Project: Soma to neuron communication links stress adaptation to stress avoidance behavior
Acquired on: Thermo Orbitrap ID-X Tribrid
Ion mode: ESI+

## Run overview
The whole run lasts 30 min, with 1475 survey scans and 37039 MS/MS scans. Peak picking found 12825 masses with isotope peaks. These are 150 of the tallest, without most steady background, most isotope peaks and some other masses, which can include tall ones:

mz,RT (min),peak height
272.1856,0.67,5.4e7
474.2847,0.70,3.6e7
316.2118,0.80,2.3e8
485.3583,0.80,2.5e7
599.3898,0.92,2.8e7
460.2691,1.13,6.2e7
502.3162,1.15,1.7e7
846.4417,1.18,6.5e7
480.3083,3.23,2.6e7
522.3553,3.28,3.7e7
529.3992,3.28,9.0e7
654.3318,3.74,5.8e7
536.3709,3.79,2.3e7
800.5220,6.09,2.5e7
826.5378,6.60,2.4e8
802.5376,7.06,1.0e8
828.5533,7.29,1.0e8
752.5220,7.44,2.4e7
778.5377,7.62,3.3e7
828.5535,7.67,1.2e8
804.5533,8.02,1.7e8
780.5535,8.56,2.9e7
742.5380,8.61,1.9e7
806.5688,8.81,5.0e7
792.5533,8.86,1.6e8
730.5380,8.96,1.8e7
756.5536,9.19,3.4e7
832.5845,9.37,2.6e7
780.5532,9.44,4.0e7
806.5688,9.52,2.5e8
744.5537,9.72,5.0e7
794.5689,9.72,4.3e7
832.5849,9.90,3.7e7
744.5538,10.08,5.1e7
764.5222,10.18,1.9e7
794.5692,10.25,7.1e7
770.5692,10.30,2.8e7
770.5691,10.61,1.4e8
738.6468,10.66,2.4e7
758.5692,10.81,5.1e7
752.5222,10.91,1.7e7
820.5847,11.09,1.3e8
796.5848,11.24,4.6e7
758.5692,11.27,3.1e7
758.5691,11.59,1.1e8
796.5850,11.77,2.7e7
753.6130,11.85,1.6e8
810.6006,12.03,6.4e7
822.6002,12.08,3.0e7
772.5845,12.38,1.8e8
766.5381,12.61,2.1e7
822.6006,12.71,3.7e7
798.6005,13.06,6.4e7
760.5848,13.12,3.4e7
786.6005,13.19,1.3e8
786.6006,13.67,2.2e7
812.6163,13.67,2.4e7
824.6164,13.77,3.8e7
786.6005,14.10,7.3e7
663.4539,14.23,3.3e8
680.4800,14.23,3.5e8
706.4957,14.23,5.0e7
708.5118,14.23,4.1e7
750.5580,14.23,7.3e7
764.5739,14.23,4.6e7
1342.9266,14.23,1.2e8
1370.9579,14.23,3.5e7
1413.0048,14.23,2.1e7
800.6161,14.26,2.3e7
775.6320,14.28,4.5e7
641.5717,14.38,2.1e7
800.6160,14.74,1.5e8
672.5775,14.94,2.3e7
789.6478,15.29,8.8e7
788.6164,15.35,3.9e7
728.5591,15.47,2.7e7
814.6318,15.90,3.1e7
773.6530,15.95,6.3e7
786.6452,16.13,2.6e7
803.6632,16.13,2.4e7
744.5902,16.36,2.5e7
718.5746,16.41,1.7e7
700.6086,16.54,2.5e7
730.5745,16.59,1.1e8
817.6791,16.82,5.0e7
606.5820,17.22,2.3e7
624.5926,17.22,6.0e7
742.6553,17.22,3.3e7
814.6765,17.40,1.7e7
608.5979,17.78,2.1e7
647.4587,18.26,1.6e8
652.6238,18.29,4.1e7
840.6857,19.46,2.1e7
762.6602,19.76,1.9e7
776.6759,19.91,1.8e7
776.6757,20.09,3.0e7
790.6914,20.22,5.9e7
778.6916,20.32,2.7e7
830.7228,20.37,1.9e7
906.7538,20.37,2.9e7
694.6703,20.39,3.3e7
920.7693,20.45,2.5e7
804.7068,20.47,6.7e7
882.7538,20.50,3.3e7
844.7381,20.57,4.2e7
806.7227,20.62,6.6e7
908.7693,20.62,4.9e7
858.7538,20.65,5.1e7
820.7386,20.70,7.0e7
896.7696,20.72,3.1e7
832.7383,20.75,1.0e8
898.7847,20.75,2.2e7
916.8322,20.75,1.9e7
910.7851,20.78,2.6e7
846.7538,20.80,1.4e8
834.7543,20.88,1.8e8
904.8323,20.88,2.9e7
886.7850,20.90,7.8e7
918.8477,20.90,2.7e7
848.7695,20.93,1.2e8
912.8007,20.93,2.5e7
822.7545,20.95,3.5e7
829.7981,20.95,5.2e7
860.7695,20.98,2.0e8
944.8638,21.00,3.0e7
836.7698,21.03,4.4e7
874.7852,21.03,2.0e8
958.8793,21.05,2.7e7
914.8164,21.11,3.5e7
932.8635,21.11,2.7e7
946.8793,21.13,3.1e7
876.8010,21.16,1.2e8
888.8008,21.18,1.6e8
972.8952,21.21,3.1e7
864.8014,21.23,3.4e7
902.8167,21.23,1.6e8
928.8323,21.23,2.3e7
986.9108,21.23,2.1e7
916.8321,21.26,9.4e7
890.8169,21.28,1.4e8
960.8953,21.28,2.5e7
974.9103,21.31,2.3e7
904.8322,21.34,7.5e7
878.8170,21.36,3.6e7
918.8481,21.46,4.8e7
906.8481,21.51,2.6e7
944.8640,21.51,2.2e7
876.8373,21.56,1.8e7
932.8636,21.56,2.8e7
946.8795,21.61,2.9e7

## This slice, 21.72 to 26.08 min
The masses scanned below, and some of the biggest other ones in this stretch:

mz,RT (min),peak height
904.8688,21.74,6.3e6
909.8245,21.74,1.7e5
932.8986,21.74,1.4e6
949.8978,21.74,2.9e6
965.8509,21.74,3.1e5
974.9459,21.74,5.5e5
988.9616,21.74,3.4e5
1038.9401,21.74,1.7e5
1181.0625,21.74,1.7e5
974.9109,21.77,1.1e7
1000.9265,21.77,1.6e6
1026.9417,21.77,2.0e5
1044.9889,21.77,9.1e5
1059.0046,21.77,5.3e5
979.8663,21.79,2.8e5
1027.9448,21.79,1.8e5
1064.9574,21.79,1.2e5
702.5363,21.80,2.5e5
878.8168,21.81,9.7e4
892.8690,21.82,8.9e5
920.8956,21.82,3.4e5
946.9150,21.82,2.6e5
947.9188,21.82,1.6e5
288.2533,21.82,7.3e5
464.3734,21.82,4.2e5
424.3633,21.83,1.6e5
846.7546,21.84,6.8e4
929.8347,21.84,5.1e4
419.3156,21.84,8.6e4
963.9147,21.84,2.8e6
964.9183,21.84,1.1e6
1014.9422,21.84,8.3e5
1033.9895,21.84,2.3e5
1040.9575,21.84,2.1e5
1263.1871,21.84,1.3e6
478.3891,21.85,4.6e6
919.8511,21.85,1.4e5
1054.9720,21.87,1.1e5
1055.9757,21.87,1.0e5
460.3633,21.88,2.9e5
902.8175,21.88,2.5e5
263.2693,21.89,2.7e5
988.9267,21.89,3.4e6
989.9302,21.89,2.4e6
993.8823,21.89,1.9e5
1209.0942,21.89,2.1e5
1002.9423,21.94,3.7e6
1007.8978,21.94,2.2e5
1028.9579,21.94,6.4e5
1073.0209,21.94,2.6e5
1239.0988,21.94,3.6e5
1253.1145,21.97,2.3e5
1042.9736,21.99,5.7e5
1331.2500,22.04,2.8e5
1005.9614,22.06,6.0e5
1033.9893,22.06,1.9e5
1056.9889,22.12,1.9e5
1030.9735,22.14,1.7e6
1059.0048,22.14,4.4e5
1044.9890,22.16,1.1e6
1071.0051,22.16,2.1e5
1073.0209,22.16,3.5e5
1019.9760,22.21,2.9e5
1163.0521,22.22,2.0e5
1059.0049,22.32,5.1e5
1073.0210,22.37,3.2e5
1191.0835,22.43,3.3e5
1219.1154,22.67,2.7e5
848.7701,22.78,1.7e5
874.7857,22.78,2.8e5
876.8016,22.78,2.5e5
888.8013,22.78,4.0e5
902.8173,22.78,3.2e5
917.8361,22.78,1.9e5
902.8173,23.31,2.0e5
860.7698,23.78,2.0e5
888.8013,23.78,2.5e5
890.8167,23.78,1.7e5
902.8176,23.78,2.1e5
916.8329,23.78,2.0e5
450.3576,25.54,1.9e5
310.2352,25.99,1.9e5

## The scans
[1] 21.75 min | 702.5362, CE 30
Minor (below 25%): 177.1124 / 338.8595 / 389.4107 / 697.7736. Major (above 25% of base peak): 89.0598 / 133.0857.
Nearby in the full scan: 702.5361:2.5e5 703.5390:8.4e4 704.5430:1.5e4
Ion C35H76NO12+, likely [M+NH4]+ of C35H72O12; structure open. (p = 0.83).
Fragment ions: 89.0598 C4H9O2+ | 133.0857 C6H13O3+ | 177.1124 C8H17O4+
Possible structures for C35H72O12 [M+NH4]+ (probability): CCCCCCCCCCCCCOCCOCCOCCOCCOCCOCCOCCOCCOCCOCCOCCO: 46% | CC(C)CCCCCCCCCCOCCOCCOCCOCCOCCOCCOCCOCCOCCOCCOCCO: 4% | other: 50%

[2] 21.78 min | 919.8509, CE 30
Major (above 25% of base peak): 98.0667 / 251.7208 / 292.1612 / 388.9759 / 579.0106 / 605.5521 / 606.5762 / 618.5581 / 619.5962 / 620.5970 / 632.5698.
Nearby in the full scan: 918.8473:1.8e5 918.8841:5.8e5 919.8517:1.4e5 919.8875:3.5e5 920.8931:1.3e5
Composition C58H112NO6+; not identified further. The selected precursor is its M+1 isotope peak. The spectrum may be mixed.

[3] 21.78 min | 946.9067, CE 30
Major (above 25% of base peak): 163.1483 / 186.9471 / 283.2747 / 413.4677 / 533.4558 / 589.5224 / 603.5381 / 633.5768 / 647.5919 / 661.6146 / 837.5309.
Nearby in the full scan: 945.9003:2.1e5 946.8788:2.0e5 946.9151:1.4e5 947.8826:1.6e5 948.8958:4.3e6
Tentative composition C61H118NO5+. The selected precursor is its M+2 isotope peak. The spectrum may be mixed.

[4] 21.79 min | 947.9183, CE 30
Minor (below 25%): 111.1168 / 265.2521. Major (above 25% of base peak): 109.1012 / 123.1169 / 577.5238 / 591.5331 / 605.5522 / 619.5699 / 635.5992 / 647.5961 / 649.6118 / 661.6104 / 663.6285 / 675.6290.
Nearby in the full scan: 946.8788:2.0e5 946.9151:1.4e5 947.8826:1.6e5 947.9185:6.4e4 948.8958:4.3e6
Small ions: 123.1169 C9H15+, 111.1168 C8H15+, 109.1012 C8H13+. The spectrum may be mixed.

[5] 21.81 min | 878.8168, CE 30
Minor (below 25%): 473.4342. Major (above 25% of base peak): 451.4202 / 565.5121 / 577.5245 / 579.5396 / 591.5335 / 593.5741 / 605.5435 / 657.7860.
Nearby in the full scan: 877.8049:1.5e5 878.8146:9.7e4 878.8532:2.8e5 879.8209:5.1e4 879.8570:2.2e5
Composition C55H108NO6+; not identified further. The spectrum may be mixed.

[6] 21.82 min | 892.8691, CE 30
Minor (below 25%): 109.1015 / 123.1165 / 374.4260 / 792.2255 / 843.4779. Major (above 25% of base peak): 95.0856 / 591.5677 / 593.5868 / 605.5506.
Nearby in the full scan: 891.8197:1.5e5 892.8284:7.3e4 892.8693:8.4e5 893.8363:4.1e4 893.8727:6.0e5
Tentative composition C57H114NO5+.

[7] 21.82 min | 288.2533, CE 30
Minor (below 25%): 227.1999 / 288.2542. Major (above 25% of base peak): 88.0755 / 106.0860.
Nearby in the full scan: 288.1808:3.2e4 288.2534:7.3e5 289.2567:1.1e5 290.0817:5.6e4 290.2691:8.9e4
Lauryl diethanolamide, CCCCCCCCCCCC(=O)N(CCO)CCO or a close isomer (C16H33NO3, [M+H]+). (p = 0.99). Class: Fatty Acyls.
Fragment ions: 88.0755 C4H10NO+ | 106.0860 C4H12NO2+ | 227.1999 C14H27O2+ | 288.2542 C16H34NO3+ (precursor)
Possible structures for C16H33NO3 [M+H]+ (probability): Lauryl diethanolamide, CCCCCCCCCCCC(=O)N(CCO)CCO: 16% | other: 84%

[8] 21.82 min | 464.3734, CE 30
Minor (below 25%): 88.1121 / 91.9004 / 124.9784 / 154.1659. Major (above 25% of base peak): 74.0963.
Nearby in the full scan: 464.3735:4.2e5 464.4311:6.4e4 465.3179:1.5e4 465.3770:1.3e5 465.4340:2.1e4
Composition C28H50NO4+; not identified further. (p = 0.92).
Fragment ions: 74.0963 C4H12N+ | 88.1121 C5H14N+

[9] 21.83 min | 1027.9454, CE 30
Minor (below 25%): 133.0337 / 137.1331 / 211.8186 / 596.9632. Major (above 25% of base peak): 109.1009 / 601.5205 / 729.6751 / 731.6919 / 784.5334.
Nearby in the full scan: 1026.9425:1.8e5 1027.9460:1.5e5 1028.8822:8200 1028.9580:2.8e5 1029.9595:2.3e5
Tentative composition C66H124NO6+. The selected precursor is its M+1 isotope peak. (p = 0.81)

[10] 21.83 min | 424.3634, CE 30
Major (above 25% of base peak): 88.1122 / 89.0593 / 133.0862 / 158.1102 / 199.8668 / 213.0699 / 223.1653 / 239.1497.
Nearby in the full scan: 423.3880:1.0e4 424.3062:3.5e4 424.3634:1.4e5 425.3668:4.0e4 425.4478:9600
Tentative composition C22H50NO6+. (p = 0.75) Class: Organooxygen compounds.

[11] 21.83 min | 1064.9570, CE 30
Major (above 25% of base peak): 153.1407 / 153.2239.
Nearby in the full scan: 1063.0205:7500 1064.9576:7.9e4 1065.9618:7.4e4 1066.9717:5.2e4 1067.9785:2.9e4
Tentative composition C69H126NO6+. This scan alone may not settle the call. Some main peaks are unassigned, so the spectrum may be mixed.

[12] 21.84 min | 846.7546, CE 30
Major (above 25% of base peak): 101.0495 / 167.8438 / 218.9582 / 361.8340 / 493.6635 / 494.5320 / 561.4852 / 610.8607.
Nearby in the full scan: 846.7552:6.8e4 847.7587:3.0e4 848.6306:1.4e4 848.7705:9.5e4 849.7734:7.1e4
Ion C53H100NO6+, likely [M+NH4]+ of C53H96O6; structure open. Some main peaks are unassigned, so the spectrum may be mixed.

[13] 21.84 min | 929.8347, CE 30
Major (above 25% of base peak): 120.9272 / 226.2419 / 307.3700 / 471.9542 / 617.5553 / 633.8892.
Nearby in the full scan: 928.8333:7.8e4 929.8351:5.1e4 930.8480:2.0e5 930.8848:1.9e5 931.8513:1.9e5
Tentative composition C59H110NO6+. The selected precursor is its M+1 isotope peak.

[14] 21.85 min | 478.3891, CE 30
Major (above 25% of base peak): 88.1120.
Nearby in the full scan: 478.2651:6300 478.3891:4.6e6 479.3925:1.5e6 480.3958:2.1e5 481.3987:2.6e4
Composition C29H52NO4+; not identified further. (p = 0.91). Class: Steroids and steroid derivatives. This scan alone may not settle the call.
Fragment ions: 88.1120 C5H14N+

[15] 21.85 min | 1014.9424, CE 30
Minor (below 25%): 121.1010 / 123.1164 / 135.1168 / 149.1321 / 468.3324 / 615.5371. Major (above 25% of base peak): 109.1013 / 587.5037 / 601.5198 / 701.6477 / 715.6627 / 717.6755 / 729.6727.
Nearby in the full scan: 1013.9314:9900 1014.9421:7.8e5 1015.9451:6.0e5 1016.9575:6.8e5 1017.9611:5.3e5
Level 3: TG 62:3 | C65H120O6 | [M+NH4]+.
Fragment ions: 109.1013 C8H13+ | 121.1010 C9H13+ | 123.1164 C9H15+ | 135.1168 C10H15+ | 149.1321 C11H17+ | 468.3324 C26H46NO6+ | 587.5037 C38H67O4+ | 601.5198 C39H69O4+ | 717.6755 C47H89O4+ | 729.6727 C48H89O4+

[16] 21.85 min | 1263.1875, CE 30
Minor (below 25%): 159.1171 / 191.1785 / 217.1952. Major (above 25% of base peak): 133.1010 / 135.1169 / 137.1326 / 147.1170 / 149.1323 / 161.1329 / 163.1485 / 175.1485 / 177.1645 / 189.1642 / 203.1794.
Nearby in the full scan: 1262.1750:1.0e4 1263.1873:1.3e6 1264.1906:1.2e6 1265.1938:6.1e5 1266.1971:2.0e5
Small ions: 149.1323 C11H17+, 147.1170 C11H15+, 137.1326 C10H17+, 135.1169 C10H15+, 133.1010 C10H13+.

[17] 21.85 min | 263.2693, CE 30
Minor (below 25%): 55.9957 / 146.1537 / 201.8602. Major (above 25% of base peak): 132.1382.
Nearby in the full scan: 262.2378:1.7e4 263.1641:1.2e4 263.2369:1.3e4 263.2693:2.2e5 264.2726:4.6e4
Tentative composition C14H35N2O2+. This scan alone may not settle the call. (p = 0.73).
Fragment ions: 132.1382 C7H18NO+ | 146.1537 C8H20NO+

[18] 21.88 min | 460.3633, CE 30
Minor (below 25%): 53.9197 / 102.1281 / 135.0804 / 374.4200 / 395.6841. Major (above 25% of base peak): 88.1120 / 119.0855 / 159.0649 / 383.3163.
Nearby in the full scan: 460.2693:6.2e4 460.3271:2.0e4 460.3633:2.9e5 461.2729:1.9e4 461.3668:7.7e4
Composition C25H50NO6+; not identified further. (p = 0.99). Class: Glycerolipids.
Fragment ions: 119.0855 C9H11+ | 135.0804 C9H11O+ | 159.0649 C7H11O4+

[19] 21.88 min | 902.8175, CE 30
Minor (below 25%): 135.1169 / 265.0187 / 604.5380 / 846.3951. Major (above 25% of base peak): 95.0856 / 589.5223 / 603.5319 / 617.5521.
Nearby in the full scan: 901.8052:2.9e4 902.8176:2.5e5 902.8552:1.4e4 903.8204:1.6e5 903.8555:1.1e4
Lipid: TG 54:3 (C57H104O6, [M+NH4]+). Only the total of carbons and double bonds is known.
Fragment ions: 95.0856 C7H11+ | 135.1169 C10H15+

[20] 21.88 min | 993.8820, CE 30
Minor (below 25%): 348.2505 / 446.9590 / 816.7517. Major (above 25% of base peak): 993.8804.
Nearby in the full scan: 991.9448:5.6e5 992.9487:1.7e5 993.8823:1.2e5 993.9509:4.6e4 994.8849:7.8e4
Tentative composition C63H118NaO6+.

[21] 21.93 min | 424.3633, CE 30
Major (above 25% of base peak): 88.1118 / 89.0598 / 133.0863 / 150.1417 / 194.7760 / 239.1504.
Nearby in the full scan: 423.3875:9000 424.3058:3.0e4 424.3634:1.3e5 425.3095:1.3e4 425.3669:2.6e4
Composition C22H50NO6+; not identified further. (p = 0.98) Class: Organooxygen compounds.

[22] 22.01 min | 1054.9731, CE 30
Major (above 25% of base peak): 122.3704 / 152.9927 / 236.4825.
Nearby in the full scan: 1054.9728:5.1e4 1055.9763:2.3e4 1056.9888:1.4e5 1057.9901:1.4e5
Tentative composition C68H128NO6+. This scan alone may not settle the call. Some main peaks are unassigned, so the spectrum may be mixed.

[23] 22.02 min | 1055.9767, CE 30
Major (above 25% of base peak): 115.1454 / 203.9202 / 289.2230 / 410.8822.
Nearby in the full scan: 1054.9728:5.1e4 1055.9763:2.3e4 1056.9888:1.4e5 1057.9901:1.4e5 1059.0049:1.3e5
Tentative composition C68H128NO6+. The selected precursor is its M+1 isotope peak.

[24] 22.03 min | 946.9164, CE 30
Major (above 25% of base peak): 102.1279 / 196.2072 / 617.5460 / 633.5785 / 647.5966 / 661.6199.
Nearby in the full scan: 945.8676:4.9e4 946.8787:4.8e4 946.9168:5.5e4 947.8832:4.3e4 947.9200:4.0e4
Tentative composition C61H120NO5+. This scan alone may not settle the call.

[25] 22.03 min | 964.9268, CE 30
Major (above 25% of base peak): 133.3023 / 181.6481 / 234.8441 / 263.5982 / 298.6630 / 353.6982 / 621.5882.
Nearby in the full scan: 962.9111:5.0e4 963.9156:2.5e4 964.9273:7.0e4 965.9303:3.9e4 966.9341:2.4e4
Tentative composition C61H122NO6+. Some main peaks are unassigned, so the spectrum may be mixed.

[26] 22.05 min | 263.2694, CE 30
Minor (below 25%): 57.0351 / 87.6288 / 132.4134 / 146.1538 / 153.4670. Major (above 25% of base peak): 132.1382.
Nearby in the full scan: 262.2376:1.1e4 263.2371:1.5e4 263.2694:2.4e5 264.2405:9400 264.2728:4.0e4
Tentative composition C14H35N2O2+. This scan alone may not settle the call. (p = 0.73).
Fragment ions: 132.1382 C7H18NO+ | 146.1538 C8H20NO+

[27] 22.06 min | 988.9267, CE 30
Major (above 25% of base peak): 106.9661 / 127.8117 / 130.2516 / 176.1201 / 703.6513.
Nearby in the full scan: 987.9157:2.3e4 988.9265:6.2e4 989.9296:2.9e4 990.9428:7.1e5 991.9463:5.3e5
Tentative composition C63H122NO6+. Some main peaks are unassigned, so the spectrum may be mixed.

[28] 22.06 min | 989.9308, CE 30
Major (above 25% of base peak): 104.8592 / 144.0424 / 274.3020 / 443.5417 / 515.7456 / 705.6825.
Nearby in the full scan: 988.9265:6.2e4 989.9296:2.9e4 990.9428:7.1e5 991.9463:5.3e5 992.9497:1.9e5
Tentative composition C63H122NO6+. The selected precursor is its M+1 isotope peak.

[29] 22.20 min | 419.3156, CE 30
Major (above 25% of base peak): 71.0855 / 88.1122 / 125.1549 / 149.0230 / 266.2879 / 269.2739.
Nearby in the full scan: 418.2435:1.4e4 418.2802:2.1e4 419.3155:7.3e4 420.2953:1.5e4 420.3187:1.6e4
[M+H]+ of C26H42O4; a weak lead is Diisononyl phthalate, CC(C)CCCCCCOC(=O)c1ccccc1C(=O)OCCCCCCC(C)C or something close to it. Some main peaks are unassigned, so the spectrum may be mixed.

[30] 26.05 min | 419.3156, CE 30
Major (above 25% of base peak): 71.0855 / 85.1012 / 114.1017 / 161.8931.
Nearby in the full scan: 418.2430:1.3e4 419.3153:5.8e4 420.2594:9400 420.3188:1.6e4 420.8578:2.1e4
Composition C26H43O4+; not identified further. (p = 0.96).
Fragment ions: 71.0855 C5H11+ | 85.1012 C6H13+
Possible structures for C26H42O4 [M+H]+ (probability): Bis(3,5,5-trimethylhexyl) phthalate, CC(CCOC(=O)c1ccccc1C(=O)OCCC(C)CC(C)(C)C)CC(C)(C)C: 18% | Diisononyl phthalate, CC(C)CCCCCCOC(=O)c1ccccc1C(=O)OCCCCCCC(C)C: 10% | bis(3,3,5-trimethylhexyl) benzene-1,2-dicarboxylate, CC(C)CC(C)(C)CCOC(=O)c1ccccc1C(=O)OCCC(C)(C)CC(C)C: 4% | CCCCC(C)CCCOC(=O)c1ccccc1C(=O)OCC(C)CCC(C)CC: 4% | CCC(C)CCCCCOC(=O)c1ccccc1C(=O)OCC(C)CCC(C)CC: 4% | other: 60%

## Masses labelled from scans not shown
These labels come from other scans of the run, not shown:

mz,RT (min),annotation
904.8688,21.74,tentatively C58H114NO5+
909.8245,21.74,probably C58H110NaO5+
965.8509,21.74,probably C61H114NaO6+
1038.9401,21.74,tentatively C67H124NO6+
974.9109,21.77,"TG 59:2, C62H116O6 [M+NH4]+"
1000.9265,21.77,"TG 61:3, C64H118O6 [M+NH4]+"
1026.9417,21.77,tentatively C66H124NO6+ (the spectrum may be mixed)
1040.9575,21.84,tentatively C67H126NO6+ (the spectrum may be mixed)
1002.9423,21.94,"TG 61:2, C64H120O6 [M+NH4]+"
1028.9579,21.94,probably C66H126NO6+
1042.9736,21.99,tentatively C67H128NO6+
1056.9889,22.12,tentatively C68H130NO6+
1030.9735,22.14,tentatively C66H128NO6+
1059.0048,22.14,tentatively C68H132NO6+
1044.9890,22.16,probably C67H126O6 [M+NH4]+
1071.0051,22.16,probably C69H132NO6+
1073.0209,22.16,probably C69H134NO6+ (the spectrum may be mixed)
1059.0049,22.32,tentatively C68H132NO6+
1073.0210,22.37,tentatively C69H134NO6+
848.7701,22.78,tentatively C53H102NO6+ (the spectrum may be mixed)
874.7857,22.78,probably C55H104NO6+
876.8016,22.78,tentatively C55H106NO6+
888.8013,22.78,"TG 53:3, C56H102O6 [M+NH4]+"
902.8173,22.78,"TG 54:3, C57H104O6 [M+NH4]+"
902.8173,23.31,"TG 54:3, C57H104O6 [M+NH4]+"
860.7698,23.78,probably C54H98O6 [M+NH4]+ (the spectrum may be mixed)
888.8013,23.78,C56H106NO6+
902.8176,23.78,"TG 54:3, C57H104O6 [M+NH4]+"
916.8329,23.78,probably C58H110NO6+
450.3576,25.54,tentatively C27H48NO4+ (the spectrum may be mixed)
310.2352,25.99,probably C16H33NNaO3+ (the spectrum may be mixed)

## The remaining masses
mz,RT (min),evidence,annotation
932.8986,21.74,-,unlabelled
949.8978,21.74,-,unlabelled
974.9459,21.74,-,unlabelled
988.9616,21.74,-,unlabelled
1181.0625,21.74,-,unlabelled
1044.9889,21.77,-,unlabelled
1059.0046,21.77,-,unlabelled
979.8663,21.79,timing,probably [M+Na]+ of the molecule that gives 974.9109 (TG 59:2)
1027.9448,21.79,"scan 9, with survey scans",probably an isotope peak of 1026.9417
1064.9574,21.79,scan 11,tentatively C69H126NO6+ (the spectrum may be mixed)
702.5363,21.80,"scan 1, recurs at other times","probably C35H72O12 [M+NH4]+ (perhaps background, or a peak's tail)"
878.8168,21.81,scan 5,probably C55H108NO6+ (the spectrum may be mixed)
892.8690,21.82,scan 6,tentatively C57H114NO5+
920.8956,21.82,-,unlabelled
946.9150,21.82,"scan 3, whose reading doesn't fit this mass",unlabelled
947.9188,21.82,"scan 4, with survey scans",probably an isotope peak of 946.9150
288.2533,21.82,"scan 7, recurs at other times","Lauryl diethanolamide or an isomer, C16H33NO3 [M+H]+, usually a lab contaminant (perhaps background, or a peak's tail)"
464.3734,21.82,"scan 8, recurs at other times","C28H50NO4+ (perhaps background, or a peak's tail)"
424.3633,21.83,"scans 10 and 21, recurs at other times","tentatively C22H50NO6+ (perhaps background, or a peak's tail)"
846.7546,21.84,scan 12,probably C53H96O6 [M+NH4]+ (the spectrum may be mixed)
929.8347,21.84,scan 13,perhaps an isotope peak of C59H110NO6+
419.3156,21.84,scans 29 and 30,"tentatively Diisononyl phthalate or an isomer, C26H42O4 [M+H]+ (the spectrum may be mixed), usually a lab contaminant"
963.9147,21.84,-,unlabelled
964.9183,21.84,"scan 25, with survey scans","probably an isotope peak of 963.9147, and not the ion that its scan alone suggests"
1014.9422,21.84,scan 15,"TG 62:3, C65H120O6 [M+NH4]+"
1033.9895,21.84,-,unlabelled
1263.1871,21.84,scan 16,unlabelled
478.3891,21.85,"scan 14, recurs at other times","probably C29H52NO4+ (perhaps background, or a peak's tail)"
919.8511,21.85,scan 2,perhaps an isotope peak of C58H112NO6+
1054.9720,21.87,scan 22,tentatively C68H128NO6+ (the spectrum may be mixed)
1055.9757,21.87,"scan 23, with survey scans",probably an isotope peak of 1054.9720
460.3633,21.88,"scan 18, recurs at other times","C25H50NO6+ (perhaps background, or a peak's tail)"
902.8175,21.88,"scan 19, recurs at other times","TG 54:3, C57H104O6 [M+NH4]+ (perhaps background, or a peak's tail)"
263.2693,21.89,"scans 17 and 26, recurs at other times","tentatively C14H35N2O2+ (perhaps background, or a peak's tail)"
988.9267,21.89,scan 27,tentatively C63H122NO6+ (the spectrum may be mixed)
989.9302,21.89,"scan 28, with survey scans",probably an isotope peak of 988.9267
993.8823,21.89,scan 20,tentatively C63H118NaO6+
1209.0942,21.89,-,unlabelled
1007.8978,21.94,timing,probably [M+Na]+ of the molecule that gives 1002.9423 (TG 61:2)
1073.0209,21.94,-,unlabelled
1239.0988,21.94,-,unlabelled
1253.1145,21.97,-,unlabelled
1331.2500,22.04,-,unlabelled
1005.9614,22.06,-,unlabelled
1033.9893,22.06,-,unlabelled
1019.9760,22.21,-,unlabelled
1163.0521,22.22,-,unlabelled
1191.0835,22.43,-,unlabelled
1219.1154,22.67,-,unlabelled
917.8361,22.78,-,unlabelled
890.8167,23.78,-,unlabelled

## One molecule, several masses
- At 21.77 min, 2 masses probably come from one molecule, TG 59:2 (C62H116O6): 974.9109 [M+NH4]+ and 979.8663 [M+Na]+.
- At 21.94 min, 2 masses probably come from one molecule, TG 61:2 (C64H120O6): 1002.9423 [M+NH4]+ and 1007.8978 [M+Na]+.